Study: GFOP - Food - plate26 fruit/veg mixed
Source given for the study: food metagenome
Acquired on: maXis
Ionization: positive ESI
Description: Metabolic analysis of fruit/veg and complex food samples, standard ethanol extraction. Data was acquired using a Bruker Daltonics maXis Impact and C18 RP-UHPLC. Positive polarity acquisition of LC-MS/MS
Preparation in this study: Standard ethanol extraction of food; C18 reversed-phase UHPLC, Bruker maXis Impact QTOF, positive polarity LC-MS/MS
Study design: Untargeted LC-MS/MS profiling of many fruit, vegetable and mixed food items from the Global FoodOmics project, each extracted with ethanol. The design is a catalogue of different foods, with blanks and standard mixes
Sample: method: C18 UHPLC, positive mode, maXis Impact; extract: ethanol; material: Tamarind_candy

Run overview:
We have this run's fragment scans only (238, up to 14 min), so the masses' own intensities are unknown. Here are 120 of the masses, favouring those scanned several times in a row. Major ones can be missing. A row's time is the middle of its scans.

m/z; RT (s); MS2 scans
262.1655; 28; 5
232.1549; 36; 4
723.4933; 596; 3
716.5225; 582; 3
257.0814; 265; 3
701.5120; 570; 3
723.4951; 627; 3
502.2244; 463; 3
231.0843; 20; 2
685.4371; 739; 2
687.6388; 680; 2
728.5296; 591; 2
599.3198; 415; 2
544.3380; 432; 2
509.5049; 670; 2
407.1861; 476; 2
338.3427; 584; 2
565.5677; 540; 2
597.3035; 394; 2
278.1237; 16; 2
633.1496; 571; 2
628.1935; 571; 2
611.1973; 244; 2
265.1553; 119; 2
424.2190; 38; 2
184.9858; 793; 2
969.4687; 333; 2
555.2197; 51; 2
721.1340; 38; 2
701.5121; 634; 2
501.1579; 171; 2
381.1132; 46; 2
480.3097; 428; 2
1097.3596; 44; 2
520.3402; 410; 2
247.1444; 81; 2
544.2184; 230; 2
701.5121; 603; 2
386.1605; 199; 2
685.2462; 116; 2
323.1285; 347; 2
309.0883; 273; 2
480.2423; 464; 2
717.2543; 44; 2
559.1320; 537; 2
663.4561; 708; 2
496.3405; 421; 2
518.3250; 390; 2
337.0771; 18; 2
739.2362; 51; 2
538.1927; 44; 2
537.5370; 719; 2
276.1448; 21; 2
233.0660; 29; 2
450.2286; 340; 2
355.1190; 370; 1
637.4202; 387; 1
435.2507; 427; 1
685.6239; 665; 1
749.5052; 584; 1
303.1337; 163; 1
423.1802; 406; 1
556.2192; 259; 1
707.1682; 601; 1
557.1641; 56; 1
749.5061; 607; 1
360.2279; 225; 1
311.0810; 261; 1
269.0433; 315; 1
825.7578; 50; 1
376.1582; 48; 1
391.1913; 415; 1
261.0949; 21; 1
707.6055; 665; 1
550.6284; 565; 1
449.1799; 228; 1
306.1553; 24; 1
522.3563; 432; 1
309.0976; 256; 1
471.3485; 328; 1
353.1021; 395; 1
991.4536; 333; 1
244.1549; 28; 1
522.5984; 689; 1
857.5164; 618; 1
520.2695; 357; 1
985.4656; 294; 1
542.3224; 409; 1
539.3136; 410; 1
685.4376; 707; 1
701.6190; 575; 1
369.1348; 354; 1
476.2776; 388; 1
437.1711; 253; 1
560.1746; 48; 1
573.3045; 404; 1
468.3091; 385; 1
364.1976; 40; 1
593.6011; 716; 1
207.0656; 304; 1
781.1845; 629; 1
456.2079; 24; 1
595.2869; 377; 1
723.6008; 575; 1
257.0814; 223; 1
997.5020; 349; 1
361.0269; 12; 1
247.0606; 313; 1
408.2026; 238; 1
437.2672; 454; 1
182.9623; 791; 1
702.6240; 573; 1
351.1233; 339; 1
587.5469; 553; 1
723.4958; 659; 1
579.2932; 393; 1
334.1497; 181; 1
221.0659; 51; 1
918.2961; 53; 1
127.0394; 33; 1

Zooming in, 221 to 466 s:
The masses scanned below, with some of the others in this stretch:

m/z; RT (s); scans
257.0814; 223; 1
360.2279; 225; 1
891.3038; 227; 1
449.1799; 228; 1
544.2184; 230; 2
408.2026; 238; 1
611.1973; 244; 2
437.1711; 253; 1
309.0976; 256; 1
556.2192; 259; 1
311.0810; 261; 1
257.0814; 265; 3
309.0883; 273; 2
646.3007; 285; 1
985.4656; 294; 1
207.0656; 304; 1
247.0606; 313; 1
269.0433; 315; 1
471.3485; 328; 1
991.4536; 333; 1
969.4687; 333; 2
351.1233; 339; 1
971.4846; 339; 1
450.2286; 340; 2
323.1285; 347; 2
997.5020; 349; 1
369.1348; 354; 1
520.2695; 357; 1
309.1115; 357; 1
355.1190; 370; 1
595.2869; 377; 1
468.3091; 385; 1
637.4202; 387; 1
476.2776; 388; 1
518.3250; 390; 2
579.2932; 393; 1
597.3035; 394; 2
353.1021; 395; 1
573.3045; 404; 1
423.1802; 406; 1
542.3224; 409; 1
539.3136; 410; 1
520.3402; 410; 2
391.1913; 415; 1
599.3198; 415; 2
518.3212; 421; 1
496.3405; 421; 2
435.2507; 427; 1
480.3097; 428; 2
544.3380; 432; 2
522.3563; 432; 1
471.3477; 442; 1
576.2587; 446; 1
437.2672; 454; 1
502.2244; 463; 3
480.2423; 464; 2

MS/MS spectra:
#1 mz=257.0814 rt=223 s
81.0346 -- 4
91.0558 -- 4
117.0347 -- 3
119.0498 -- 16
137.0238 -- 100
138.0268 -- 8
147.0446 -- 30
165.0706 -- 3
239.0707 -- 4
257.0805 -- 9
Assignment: Ion formula C15H13O4+; adduct and structure open. Estimated probability 1.00. Class: Linear 1,3-diarylpropanoids.
Peak formulas, by exact mass: 119.0498: C8H7O+; 137.0238: C7H5O3+; 147.0446: C9H7O2+; 257.0805: precursor

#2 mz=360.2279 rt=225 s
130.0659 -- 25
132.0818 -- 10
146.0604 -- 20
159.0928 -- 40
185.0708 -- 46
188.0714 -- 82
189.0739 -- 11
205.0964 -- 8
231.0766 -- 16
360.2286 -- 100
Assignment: Low-mass fragments fit 159.0928 C10H11N2+, 132.0818 C9H10N+, 130.0659 C9H8N+. Possible markers: 159.0928 (tryptophan immonium), 130.0659 (indole methylene). Tentative formulas, best first: C20H30N3O3+, score 0.12. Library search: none.

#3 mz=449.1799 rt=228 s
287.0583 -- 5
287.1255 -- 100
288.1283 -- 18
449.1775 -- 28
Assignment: C21H30NaO9+; most likely C21H30O9 as [M+Na]+. No structure assigned. Estimated probability 0.93.
Peak formulas, by exact mass: 287.1255: C15H20NaO4+; 449.1775: precursor

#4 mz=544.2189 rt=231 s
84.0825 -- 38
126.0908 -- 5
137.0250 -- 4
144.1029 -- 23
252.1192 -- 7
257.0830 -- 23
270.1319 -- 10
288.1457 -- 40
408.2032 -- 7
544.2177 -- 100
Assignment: C28H34NO10+; most likely C28H33NO10 as [M+H]+. No structure assigned. Estimated probability 0.93.
Peak formulas, by exact mass: 126.0908: C7H12NO+; 144.1029: C7H14NO2+; 288.1457: C13H22NO6+; 408.2032: C21H30NO7+; 544.2177: precursor

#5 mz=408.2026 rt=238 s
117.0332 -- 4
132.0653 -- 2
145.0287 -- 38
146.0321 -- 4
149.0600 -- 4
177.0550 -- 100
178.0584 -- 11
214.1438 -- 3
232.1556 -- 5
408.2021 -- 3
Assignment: Ion formula probably C21H30NO7+. Estimated probability 0.76.
Peak formulas, by exact mass: 145.0287: C9H5O2+; 149.0600: C9H9O2+; 177.0550: C10H9O3+; 232.1556: C11H22NO4+; 408.2021: precursor

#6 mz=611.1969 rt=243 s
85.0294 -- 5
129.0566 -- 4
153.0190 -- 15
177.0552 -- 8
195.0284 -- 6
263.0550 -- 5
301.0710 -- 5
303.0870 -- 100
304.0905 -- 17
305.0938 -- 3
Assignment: [M+H]+ of C28H34O15; a weak lead is Hesperidin, COc1ccc(C2CC(=O)c3c(O)cc(OC4OC(COC5OC(C)C(O)C(O)C5O)C(O)C(O)C4O)cc3O2)cc1O or something close to it. Estimated probability 0.52. Class: Flavonoids.
Peak formulas, by exact mass: 85.0294: C4H5O2+; 153.0190: C7H5O4+; 177.0552: C10H9O3+; 195.0284: C9H7O5+; 263.0550: C13H11O6+; 301.0710: C16H13O6+; 303.0870: C16H15O6+

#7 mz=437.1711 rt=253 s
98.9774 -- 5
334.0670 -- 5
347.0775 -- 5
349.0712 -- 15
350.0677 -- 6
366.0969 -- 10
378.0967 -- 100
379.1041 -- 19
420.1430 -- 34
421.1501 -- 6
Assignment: Losses from the precursor: C3H9N to 378.0967. Tentative formulas, best first: C16H29N4O8S+, score 0.55. If C16H29N4O8S+: fragments: 420.1430 C16H26N3O8S+, 378.0967 C13H20N3O8S+, 366.0969 C12H20N3O8S+, 350.0677 C11H16N3O8S+, 349.0712 C12H17N2O8S+. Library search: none.

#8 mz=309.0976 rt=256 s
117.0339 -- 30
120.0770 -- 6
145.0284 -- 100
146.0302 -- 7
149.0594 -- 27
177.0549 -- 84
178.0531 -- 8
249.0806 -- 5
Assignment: C15H17O7+; most likely C15H16O7 as [M+H]+. No structure assigned. Estimated probability 0.89. Class: Cinnamic acids and derivatives.
Peak formulas, by exact mass: 117.0339: C8H5O+; 145.0284: C9H5O2+; 149.0594: C9H9O2+; 177.0549: C10H9O3+

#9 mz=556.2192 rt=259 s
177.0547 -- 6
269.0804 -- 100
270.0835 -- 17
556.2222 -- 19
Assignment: Ion formula probably C29H34NO10+.

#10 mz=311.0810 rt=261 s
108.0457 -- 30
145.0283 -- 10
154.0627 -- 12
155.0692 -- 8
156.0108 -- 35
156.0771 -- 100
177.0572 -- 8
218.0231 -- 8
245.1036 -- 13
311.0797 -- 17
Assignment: Likely Sulfadimethoxine, COc1cc(NS(=O)(=O)c2ccc(N)cc2)nc(OC)n1 (C12H14N4O4S, [M+H]+). Estimated probability 0.77. Class: Benzene and substituted derivatives.
Peak formulas, by exact mass: 145.0283: C9H5O2+; 154.0627: C8H10O3+•; 156.0108: C4H4N4OS+•; 156.0771: C6H10N3O2+ (*Nc1cc(OC)nc(OC)n1); 218.0231: C6H8N3O4S+ (*S(=O)(=O)Nc1cc(OC)nc(OC)n1); 245.1036: C12H13N4O2+; 311.0797: precursor
Structure candidates for C12H14N4O4S [M+H]+, most likely first: Sulfadimethoxine, COc1cc(NS(=O)(=O)c2ccc(N)cc2)nc(OC)n1 0.77; sulphamoprine, COc1cc(OC)nc(NS(=O)(=O)c2ccc(N)cc2)n1 0.09; Sulfadoxine, COc1ncnc(NS(=O)(=O)c2ccc(N)cc2)c1OC 0.05; other 0.09

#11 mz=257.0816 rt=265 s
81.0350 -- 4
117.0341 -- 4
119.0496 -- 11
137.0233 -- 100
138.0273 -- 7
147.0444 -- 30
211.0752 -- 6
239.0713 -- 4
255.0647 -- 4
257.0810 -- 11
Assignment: isoliquiritigenin, C15H12O4, [M+H]+, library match (level 2). SMILES O=C(C=Cc1ccc(O)cc1)c1ccc(O)cc1O Alternative with the same formula: Liquiritigenin (O=C1CC(c2ccc(O)cc2)Oc2cc(O)ccc21).
Peak formulas, by exact mass: 117.0341: C8H5O+; 119.0496: C8H7O+; 137.0233: C7H5O3+; 147.0444: C9H7O2+; 211.0752: C14H11O2+; 239.0713: C15H11O3+; 257.0810: precursor

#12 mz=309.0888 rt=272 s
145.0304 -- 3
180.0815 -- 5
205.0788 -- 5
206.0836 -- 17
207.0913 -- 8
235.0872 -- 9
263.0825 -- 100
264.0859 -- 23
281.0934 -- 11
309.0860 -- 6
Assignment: Likely Flazin, O=C(O)c1cc2c([nH]c3ccccc32)c(-c2ccc(CO)o2)n1 (C17H12N2O4, [M+H]+). Estimated probability 0.81. Class: Harmala alkaloids.
Peak formulas, by exact mass: 180.0815: C13H10N+; 206.0836: C14H10N2+•; 207.0913: C14H11N2+; 235.0872: C15H11N2O+; 263.0825: C16H11N2O2+; 281.0934: C16H13N2O3+; 309.0860: precursor
Structure candidates for C17H12N2O4 [M+H]+, most likely first: Flazin, O=C(O)c1cc2c([nH]c3ccccc32)c(-c2ccc(CO)o2)n1 0.81; other 0.19

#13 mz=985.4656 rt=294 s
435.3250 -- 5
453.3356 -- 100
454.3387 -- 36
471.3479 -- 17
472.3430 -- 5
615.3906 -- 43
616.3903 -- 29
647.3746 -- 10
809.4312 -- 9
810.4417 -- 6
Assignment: Ion formula C48H73O21+; adduct and structure open.

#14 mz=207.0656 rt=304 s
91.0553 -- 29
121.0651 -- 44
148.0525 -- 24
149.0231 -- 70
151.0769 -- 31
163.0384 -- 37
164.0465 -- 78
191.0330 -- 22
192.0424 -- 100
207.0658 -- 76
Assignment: Neutral formula C11H10O4 ([M+H]+); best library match Citropten, SMILES O=c1ccc2c(OC)cc(OC)cc2o1.
Peak formulas, by exact mass: 121.0651: C8H9O+; 148.0525: C9H8O2+•; 149.0231: C8H5O3+; 164.0465: C9H8O3+•; 192.0424: C10H8O4+•; 207.0658: precursor

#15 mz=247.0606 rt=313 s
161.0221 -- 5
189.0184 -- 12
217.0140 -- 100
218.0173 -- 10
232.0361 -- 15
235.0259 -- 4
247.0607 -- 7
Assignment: [M+H]+ of Isopimpinellin (C13H10O5); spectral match. COc1c2ccoc2c(OC)c2oc(=O)ccc12

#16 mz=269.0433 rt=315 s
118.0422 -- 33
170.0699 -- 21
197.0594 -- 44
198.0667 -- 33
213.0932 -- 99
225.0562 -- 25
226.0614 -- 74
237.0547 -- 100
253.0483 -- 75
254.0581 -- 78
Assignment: Appears at about the same time as scan 15, and together they fit one molecule, C13H10O5, as [M+H]+ there and [M+Na]+ here. The ion is then C13H10NaO5+.

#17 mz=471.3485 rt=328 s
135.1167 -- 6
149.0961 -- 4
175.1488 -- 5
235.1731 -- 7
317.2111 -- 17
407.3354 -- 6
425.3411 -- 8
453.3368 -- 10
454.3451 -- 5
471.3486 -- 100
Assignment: C30H47O4+; most likely C30H46O4 as [M+H]+. No structure assigned. Estimated probability 0.76. Class: Prenol lipids.
Peak formulas, by exact mass: 135.1167: C10H15+; 149.0961: C10H13O+; 175.1488: C13H19+; 317.2111: C20H29O3+; 425.3411: C29H45O2+; 453.3368: C30H45O3+; 454.3451: C30H46O3+•; 471.3486: precursor
Structure candidates for C30H46O4 [M+H]+, most likely first: enoxolone, CC1(C(=O)O)CCC2(C)CCC3(C)C(=CC(=O)C4C5(C)CCC(O)C(C)(C)C5CCC43C)C2C1 0.19; Dillenic acid A, CC1(C(=O)O)CCC2(C)CCC3(C)C(=CCC4C5(C)CC(O)C(=O)C(C)(C)C5CCC43C)C2C1 0.05; other 0.76

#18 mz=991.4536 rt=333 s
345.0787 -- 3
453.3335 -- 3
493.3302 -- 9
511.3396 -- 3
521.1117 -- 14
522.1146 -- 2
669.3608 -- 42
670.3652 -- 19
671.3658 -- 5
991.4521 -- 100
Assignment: Ion formula probably C48H72NaO20+. Estimated probability 0.84.
Peak formulas, by exact mass: 345.0787: C12H18NaO10+; 453.3335: C28H46NaO3+; 493.3302: C30H46NaO4+; 669.3608: C36H54NaO10+; 991.4521: precursor

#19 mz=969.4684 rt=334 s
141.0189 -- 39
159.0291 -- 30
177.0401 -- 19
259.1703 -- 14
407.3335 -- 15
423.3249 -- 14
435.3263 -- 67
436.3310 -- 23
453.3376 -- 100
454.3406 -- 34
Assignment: C48H73O20+; most likely C48H72O20 as [M+H]+. No structure assigned. Estimated probability 0.91.
Peak formulas, by exact mass: 141.0189: C6H5O4+; 159.0291: C6H7O5+; 177.0401: C6H9O6+; 259.1703: C17H23O2+; 407.3335: C29H43O+; 435.3263: C30H43O2+; 453.3376: C30H45O3+
Structure candidates for C48H72O20 [M+H]+, most likely first: CC1OC(OC2C(OC3C(OC4CCC5(C)C(CCC6(C)C5CC=C5C7CC8(C)CC(OC8=O)C7(C)CCC56C)C4(C)CO)OC(C(=O)O)C(O)C3O)OC(C(=O)O)C(O)C2O)C(O)C(O)C1O 0.16; CC1OC(OC2(OC3C(OC4CCC5(C)C(CCC6(C)C5CC=C5C7CC8(C)CC(OC8=O)C7(C)CCC56C)C4(C)CO)OC(C(=O)O)C(O)C3O)CC(O)C(O)C(C(=O)O)O2)C(O)C(O)C1O 0.04; other 0.80

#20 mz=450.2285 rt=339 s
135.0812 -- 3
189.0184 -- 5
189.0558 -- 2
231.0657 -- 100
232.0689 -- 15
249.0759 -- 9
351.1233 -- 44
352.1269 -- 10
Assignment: Ion formula probably C27H32NO5+. Estimated probability 0.70.
Peak formulas, by exact mass: 231.0657: C13H11O4+; 249.0759: C13H13O5+; 351.1233: C21H19O5+

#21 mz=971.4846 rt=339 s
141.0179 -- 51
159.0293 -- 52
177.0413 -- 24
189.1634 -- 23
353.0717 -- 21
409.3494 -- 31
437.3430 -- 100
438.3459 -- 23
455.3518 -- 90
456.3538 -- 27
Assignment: C48H75O20+; most likely C48H74O20 as [M+H]+. No structure assigned. Estimated probability 0.98.
Peak formulas, by exact mass: 141.0179: C6H5O4+; 159.0293: C6H7O5+; 189.1634: C14H21+; 353.0717: C12H17O12+; 409.3494: C29H45O+; 437.3430: C30H45O2+; 455.3518: C30H47O3+
Structure candidates for C48H74O20 [M+H]+, most likely first: CC1OC(OC2C(OC3C(OC4CCC5(C)C(CCC6(C)C5CC=C5C7CC(C)(C(=O)O)CCC7(C)CCC56C)C4(C)CO)OC(C(=O)O)C(O)C3O)OC(C(=O)O)C(O)C2O)C(O)C(O)C1O 0.45; CC1OC(OC2C(OC3C(OC4CCC5(C)C(CCC6(C)C5CC=C5C7CC(C)(C(=O)O)CCC7(C)CCC56C)C4(C)CO)OC(C(=O)O)CC3(O)O)OC(C(=O)O)CC2(O)O)C(O)C(O)C1O 0.04; other 0.51

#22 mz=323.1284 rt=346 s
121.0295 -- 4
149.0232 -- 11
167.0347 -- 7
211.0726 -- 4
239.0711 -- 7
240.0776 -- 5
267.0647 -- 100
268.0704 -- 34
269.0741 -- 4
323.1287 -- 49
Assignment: Ion formula C20H19O4+; adduct and structure open.

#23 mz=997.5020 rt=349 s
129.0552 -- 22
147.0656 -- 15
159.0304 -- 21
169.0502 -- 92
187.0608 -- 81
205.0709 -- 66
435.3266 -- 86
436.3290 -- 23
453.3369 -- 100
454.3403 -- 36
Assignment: C50H77O20+; most likely C50H76O20 as [M+H]+. No structure assigned. Estimated probability 0.84.
Peak formulas, by exact mass: 129.0552: C6H9O3+; 147.0656: C6H11O4+; 169.0502: C8H9O4+; 187.0608: C8H11O5+; 205.0709: C8H13O6+; 435.3266: C30H43O2+; 453.3369: C30H45O3+
Structure candidates for C50H76O20 [M+H]+, most likely first: CCOC(=O)C1OC(OC2C(OC3CCC4(C)C(CCC5(C)C4CC=C4C6CC7(C)CC(OC7=O)C6(C)CCC45C)C3(C)CO)OC(C(=O)O)C(O)C2O)C(OC2OC(C)C(O)C(O)C2O)C(O)C1O (in silico) 0.07; CCOC(=O)C1OC(OC2CCC3(C)C(CCC4(C)C3CC=C3C5CC6(C)CC(OC6=O)C5(C)CCC34C)C2(C)CO)C(OC2OC(C(=O)O)C(O)C(O)C2OC2OC(C)C(O)C(O)C2O)C(O)C1O (in silico) 0.04; other 0.89

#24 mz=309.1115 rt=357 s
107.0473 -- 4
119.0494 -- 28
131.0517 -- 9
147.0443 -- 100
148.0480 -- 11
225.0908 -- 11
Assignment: Bisdemethoxycurcumin, C19H16O4, [M+H]+, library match (level 2). SMILES c1cc(O)ccc1C=CC(=O)CC(=O)C=Cc1ccc(O)cc1 Ambiguous: 5-hydroxy-1,7-bis(4-hydroxyphenyl)hepta-1,4,6-trien-3-one (O=C(C=Cc1ccc(O)cc1)C=C(O)C=Cc1ccc(O)cc1) fits too.
Peak formulas, by exact mass: 119.0494: C8H7O+; 147.0443: C9H7O2+; 225.0908: C15H13O2+

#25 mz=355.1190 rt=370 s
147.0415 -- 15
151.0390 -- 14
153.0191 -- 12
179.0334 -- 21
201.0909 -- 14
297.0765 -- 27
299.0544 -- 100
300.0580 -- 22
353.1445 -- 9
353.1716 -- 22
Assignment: C20H19O6+; most likely C20H18O6 as [M+H]+. No structure assigned.

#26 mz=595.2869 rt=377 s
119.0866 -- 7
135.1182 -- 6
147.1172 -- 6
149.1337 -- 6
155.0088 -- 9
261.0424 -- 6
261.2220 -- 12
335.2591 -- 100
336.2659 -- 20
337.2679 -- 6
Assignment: Likely the lipid LPI 18:3 (C27H47O12P, [M+H]+). Estimated probability 0.77.
Peak formulas, by exact mass: 119.0866: C9H11+; 135.1182: C10H15+; 147.1172: C11H15+; 149.1337: C11H17+; 261.2220: C18H29O+; 335.2591: C21H35O3+; 336.2659: C21H36O3+•

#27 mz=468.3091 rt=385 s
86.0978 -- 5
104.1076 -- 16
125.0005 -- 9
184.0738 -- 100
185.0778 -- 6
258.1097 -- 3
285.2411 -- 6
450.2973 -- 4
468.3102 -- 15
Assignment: Fragments are those of a lysophosphatidylcholine. Mass fits LPC 14:0, C22H46NO7P, as [M+H]+.
Peak formulas, by exact mass: 104.1076: C5H14NO+; 125.0005: C2H6O4P+; 184.0738: C5H15NO4P+; 468.3102: precursor

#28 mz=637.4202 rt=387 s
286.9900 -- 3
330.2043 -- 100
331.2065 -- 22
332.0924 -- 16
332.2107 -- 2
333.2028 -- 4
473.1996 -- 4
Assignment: Ion formula C36H58N2NaO6+; adduct and structure open. Estimated probability 0.95.
Peak formulas, by exact mass: 330.2043: C18H29NNaO3+

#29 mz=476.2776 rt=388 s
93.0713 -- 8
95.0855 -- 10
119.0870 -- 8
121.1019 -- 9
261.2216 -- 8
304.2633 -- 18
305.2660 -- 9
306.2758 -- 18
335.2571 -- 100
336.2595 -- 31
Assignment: Fragments are those of a lysophosphatidylethanolamine. Mass fits LPE 18:3, C23H42NO7P, as [M+H]+. Double-bond position and branching are not determined.
Peak formulas, by exact mass: 95.0855: C7H11+; 121.1019: C9H13+; 261.2216: C18H29O+; 304.2633: C20H34NO+

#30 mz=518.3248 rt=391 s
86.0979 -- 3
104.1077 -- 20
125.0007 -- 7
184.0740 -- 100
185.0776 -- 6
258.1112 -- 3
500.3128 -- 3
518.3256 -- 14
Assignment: lysophosphatidylcholine; LPC 18:3; C26H48NO7P; [M+H]+.
Peak formulas, by exact mass: 104.1077: C5H14NO+; 125.0007: C2H6O4P+; 184.0740: C5H15NO4P+; 518.3256: precursor

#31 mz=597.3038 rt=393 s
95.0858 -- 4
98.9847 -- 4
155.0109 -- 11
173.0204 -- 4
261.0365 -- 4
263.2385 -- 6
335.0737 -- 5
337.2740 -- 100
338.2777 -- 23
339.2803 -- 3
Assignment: A weak lead: LPI 18:2, C27H49O12P, [M+H]+. Estimated probability 0.67.
Peak formulas, by exact mass: 155.0109: C3H8O5P+; 263.2385: C18H31O+; 335.0737: C9H20O11P+; 337.2740: C21H37O3+

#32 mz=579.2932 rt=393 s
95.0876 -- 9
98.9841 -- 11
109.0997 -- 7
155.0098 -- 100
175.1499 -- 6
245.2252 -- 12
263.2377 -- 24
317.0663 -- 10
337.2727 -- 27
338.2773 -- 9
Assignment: Elutes with scan 31, and the two masses fit one molecule, C27H49O12P, as [M+H]+ there and [M+H-H2O]+ here. So this ion is probably C27H48O11P+.

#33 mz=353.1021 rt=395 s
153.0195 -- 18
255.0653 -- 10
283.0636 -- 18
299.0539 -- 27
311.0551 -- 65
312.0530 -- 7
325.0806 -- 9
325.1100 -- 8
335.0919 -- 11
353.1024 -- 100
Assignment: C20H17O6+; most likely C20H16O6 as [M+H]+. No structure assigned. Estimated probability 0.86. Class: Isoflavonoids.
Peak formulas, by exact mass: 153.0195: C7H5O4+; 255.0653: C15H11O4+; 311.0551: C17H11O6+; 335.0919: C20H15O5+; 353.1024: precursor
Structure candidates for C20H16O6 [M+H]+, most likely first: Licoisoflavone B, CC1(C)C=Cc2c(ccc(-c3coc4cc(O)cc(O)c4c3=O)c2O)O1 0.07; CC1(C)C=Cc2c(cc3occ(-c4cc(O)cc(O)c4)c(=O)c3c2O)O1 0.06; Sophoraisoflavone A, CC1(C)C=Cc2c(O)ccc(-c3coc4cc(O)cc(O)c4c3=O)c2O1 0.04; Semilicoisoflavone B, CC1(C)C=Cc2cc(-c3coc4cc(O)cc(O)c4c3=O)cc(O)c2O1 0.04; other 0.79

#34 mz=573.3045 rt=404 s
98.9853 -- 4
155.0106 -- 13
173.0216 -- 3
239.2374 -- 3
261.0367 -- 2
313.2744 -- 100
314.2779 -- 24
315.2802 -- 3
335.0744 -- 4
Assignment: Likely the lipid LPI 16:0 (C25H49O12P, [M+H]+). Estimated probability 0.90.
Peak formulas, by exact mass: 98.9853: H4O4P+; 155.0106: C3H8O5P+; 313.2744: C19H37O3+

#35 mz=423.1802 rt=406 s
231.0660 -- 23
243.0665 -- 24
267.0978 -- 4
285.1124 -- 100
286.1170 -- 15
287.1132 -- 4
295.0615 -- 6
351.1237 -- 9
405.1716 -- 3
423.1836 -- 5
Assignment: Ion formula probably C25H27O6+. Estimated probability 0.73.
Peak formulas, by exact mass: 231.0660: C13H11O4+; 243.0665: C14H11O4+; 285.1124: C17H17O4+; 295.0615: C17H11O5+; 351.1237: C21H19O5+; 423.1836: precursor
Structure candidates for C25H26O6 [M+H]+, most likely first: C=C(C)C(O)Cc1c2c(c(O)c3c1OC(c1ccc(O)cc1)CC3=O)C=CC(C)(C)O2 0.11; CC1(C)C=Cc2c(O)c3c(c(CC4OC4(C)C)c2O1)OC(c1ccc(O)cc1)CC3=O 0.04; C=C(C)C(O)Cc1c2c(c(O)c3c1OC(c1ccccc1)C(O)C3=O)C=CC(C)(C)O2 0.04; other 0.81

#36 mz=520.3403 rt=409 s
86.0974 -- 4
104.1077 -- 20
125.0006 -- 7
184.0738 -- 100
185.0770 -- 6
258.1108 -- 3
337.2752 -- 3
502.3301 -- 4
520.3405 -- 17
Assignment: [M+H]+ of LPC 18:2, C26H50NO7P (rule-based lipid annotation).
Peak formulas, by exact mass: 86.0974: C5H12N+; 104.1077: C5H14NO+; 125.0006: C2H6O4P+; 184.0738: C5H15NO4P+; 520.3405: precursor

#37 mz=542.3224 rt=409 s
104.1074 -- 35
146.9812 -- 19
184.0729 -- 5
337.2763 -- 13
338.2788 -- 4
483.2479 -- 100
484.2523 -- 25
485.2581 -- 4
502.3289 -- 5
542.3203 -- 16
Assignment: Elutes with scan 36, and together they fit one molecule, C26H50NO7P, as [M+H]+ there and [M+Na]+ here. That would make the ion C26H50NNaO7P+.
Peak formulas, by exact mass: 104.1074: C5H14NO+; 483.2479: C23H41NaO7P+; 542.3203: precursor

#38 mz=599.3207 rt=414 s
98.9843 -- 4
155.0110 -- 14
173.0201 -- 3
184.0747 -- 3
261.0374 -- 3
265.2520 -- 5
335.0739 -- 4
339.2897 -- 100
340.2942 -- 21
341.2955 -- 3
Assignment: C27H52O12P+; most likely C27H51O12P as [M+H]+. No structure assigned. Estimated probability 0.99. Class: Glycerophospholipids.
Peak formulas, by exact mass: 98.9843: H4O4P+; 155.0110: C3H8O5P+; 335.0739: C9H20O11P+; 339.2897: C21H39O3+

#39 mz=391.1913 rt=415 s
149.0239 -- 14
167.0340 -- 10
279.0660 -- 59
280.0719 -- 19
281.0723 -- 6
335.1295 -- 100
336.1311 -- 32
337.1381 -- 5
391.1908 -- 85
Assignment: [M+H]+ of C25H26O4; a weak lead is Erysubin F, CC(C)=CCc1cc(-c2coc3c(CC=C(C)C)c(O)ccc3c2=O)ccc1O or something close to it. Estimated probability 0.68. Class: Isoflavonoids.
Peak formulas, by exact mass: 149.0239: C8H5O3+; 167.0340: C8H7O4+; 279.0660: C17H11O4+; 335.1295: C21H19O4+; 391.1908: precursor

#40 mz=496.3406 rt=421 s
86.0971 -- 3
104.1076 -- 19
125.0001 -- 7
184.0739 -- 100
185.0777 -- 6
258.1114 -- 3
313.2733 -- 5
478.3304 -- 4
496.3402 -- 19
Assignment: Fragments are those of a lysophosphatidylcholine. Mass fits LPC 16:0, C24H50NO7P, as [M+H]+.
Peak formulas, by exact mass: 104.1076: C5H14NO+; 125.0001: C2H6O4P+; 184.0739: C5H15NO4P+; 313.2733: C19H37O3+; 478.3304: C24H49NO6P+; 496.3402: precursor

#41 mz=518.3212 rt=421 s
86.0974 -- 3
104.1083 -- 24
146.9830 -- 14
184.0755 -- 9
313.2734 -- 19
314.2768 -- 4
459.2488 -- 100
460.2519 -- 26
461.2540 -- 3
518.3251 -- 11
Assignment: Comes out with scan 40, and together they fit one molecule, C24H50NO7P, as [M+H]+ there and [M+Na]+ here. Lipid LPC 16:0 (C24H50NO7P, [M+Na]+); chains and positions are not fixed. Estimated probability 0.96.
Peak formulas, by exact mass: 104.1083: C5H14NO+; 146.9830: C2H5NaO4P+; 184.0755: C12H10NO+; 313.2734: C19H37O3+; 459.2488: C21H41NaO7P+; 518.3251: precursor

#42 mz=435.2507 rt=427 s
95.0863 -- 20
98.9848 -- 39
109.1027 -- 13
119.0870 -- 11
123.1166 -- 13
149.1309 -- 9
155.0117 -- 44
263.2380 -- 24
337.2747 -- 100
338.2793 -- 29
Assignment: Losses from the precursor: H3PO4 to 337.2747. Low-mass fragments fit 123.1166 C9H15+, 95.0863 C7H11+. No formula scored well. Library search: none.

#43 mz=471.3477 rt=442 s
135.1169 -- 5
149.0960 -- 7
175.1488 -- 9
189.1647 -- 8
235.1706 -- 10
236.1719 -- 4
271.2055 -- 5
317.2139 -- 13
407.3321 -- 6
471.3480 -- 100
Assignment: Ion formula C30H47O4+; adduct and structure open. Estimated probability 0.99. Class: Prenol lipids.
Peak formulas, by exact mass: 135.1169: C10H15+; 149.0960: C10H13O+; 175.1488: C13H19+; 189.1647: C14H21+; 235.1706: C15H23O2+; 271.2055: C19H27O+; 407.3321: C29H43O+; 471.3480: precursor
Structure candidates for C30H46O4 [M+H]+, most likely first: Obtusilin, CC1CCC2(C(=O)O)CCC3(C)C(=CC(=O)C4C5(C)CCC(O)C(C)(C)C5CCC43C)C2C1C 0.08; enoxolone, CC1(C(=O)O)CCC2(C)CCC3(C)C(=CC(=O)C4C5(C)CCC(O)C(C)(C)C5CCC43C)C2C1 0.07; CC1(C)CCC2(C(=O)O)CCC3(C)C(=CC(=O)C4C5(C)CCC(O)C(C)(C)C5CCC43C)C2C1 0.04; other 0.81

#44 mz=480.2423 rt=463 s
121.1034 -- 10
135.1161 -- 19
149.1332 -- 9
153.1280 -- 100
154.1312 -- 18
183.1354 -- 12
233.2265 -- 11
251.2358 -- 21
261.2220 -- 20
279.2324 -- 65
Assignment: Low-mass fragments fit 153.1280 C10H17O+, 149.1332 C11H17+. No formula scored well. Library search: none.

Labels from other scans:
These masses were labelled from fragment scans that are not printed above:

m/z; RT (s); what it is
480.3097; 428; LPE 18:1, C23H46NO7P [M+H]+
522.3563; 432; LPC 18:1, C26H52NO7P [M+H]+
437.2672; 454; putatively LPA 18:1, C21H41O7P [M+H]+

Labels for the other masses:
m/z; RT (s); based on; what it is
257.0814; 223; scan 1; C15H13O4+
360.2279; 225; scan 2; unassigned
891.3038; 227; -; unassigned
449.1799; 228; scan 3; probably C21H30O9 [M+Na]+
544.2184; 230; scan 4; probably C28H33NO10 [M+H]+
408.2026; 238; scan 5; tentatively C21H30NO7+
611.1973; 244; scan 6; tentatively Hesperidin or an isomer, C28H34O15 [M+H]+
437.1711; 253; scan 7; unassigned
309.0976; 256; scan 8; probably C15H16O7 [M+H]+
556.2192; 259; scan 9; tentatively C29H34NO10+
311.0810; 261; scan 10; likely Sulfadimethoxine, C12H14N4O4S [M+H]+, often an added standard
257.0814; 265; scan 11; putatively isoliquiritigenin or an isomer, C15H12O4 [M+H]+
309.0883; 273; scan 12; likely Flazin, C17H12N2O4 [M+H]+
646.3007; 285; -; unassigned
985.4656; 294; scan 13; probably C48H73O21+
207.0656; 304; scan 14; putatively Citropten, C11H10O4 [M+H]+
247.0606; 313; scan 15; putatively Isopimpinellin, C13H10O5 [M+H]+
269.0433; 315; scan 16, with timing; probably [M+Na]+ of the molecule that gives 247.0606 (putatively Isopimpinellin)
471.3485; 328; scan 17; probably C30H46O4 [M+H]+
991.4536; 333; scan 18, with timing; probably [M+Na]+ of the molecule that gives 969.4687 (C48H72O20)
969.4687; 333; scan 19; probably C48H72O20 [M+H]+
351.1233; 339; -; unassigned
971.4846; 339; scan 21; probably C48H74O20 [M+H]+
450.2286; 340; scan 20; tentatively C27H32NO5+
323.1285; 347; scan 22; probably C20H19O4+
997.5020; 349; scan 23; probably C50H76O20 [M+H]+
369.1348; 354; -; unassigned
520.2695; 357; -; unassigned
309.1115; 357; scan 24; putatively Bisdemethoxycurcumin or an isomer, C19H16O4 [M+H]+
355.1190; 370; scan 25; probably C20H18O6 [M+H]+
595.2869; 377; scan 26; likely LPI 18:3, C27H47O12P [M+H]+
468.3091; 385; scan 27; LPC 14:0, C22H46NO7P [M+H]+
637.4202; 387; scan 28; C36H58N2NaO6+
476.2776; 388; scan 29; LPE 18:3, C23H42NO7P [M+H]+
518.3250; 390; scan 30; LPC 18:3, C26H48NO7P [M+H]+
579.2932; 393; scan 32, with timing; probably [M+H-H2O]+ of the molecule that gives 597.3035 (tentatively LPI 18:2)
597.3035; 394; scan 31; tentatively LPI 18:2, C27H49O12P [M+H]+
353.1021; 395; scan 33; probably C20H16O6 [M+H]+
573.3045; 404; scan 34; likely LPI 16:0, C25H49O12P [M+H]+
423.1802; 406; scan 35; tentatively C25H27O6+
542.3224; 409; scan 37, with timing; probably [M+Na]+ of the molecule that gives 520.3402 (LPC 18:2)
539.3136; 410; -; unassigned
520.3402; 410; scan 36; LPC 18:2, C26H50NO7P [M+H]+
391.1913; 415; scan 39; tentatively Erysubin F or an isomer, C25H26O4 [M+H]+
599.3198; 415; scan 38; probably C27H51O12P [M+H]+
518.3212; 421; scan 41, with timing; probably [M+Na]+ of the molecule that gives 496.3405 (LPC 16:0)
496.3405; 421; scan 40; LPC 16:0, C24H50NO7P [M+H]+
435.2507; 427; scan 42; unassigned
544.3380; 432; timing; probably [M+Na]+ of the molecule that gives 522.3563 (LPC 18:1)
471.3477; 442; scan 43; C30H47O4+
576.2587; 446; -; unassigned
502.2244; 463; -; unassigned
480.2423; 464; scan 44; unassigned

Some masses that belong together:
- At 313 s, 2 masses probably come from one molecule, putatively Isopimpinellin (C13H10O5): 247.0606 [M+H]+ and 269.0433 [M+Na]+.
- At 333 s, 2 masses probably come from one molecule, C48H72O20: 969.4687 [M+H]+ and 991.4536 [M+Na]+.
- At 394 s, 2 masses probably come from one molecule, tentatively LPI 18:2 (C27H49O12P): 597.3035 [M+H]+ and 579.2932 [M+H-H2O]+.
- At 410 s, 2 masses probably come from one molecule, LPC 18:2 (C26H50NO7P): 520.3402 [M+H]+ and 542.3224 [M+Na]+.
- At 421 s, 2 masses probably come from one molecule, LPC 16:0 (C24H50NO7P): 496.3405 [M+H]+ and 518.3212 [M+Na]+.
- At 432 s, 2 masses probably come from one molecule, LPC 18:1 (C26H52NO7P): 522.3563 [M+H]+ and 544.3380 [M+Na]+.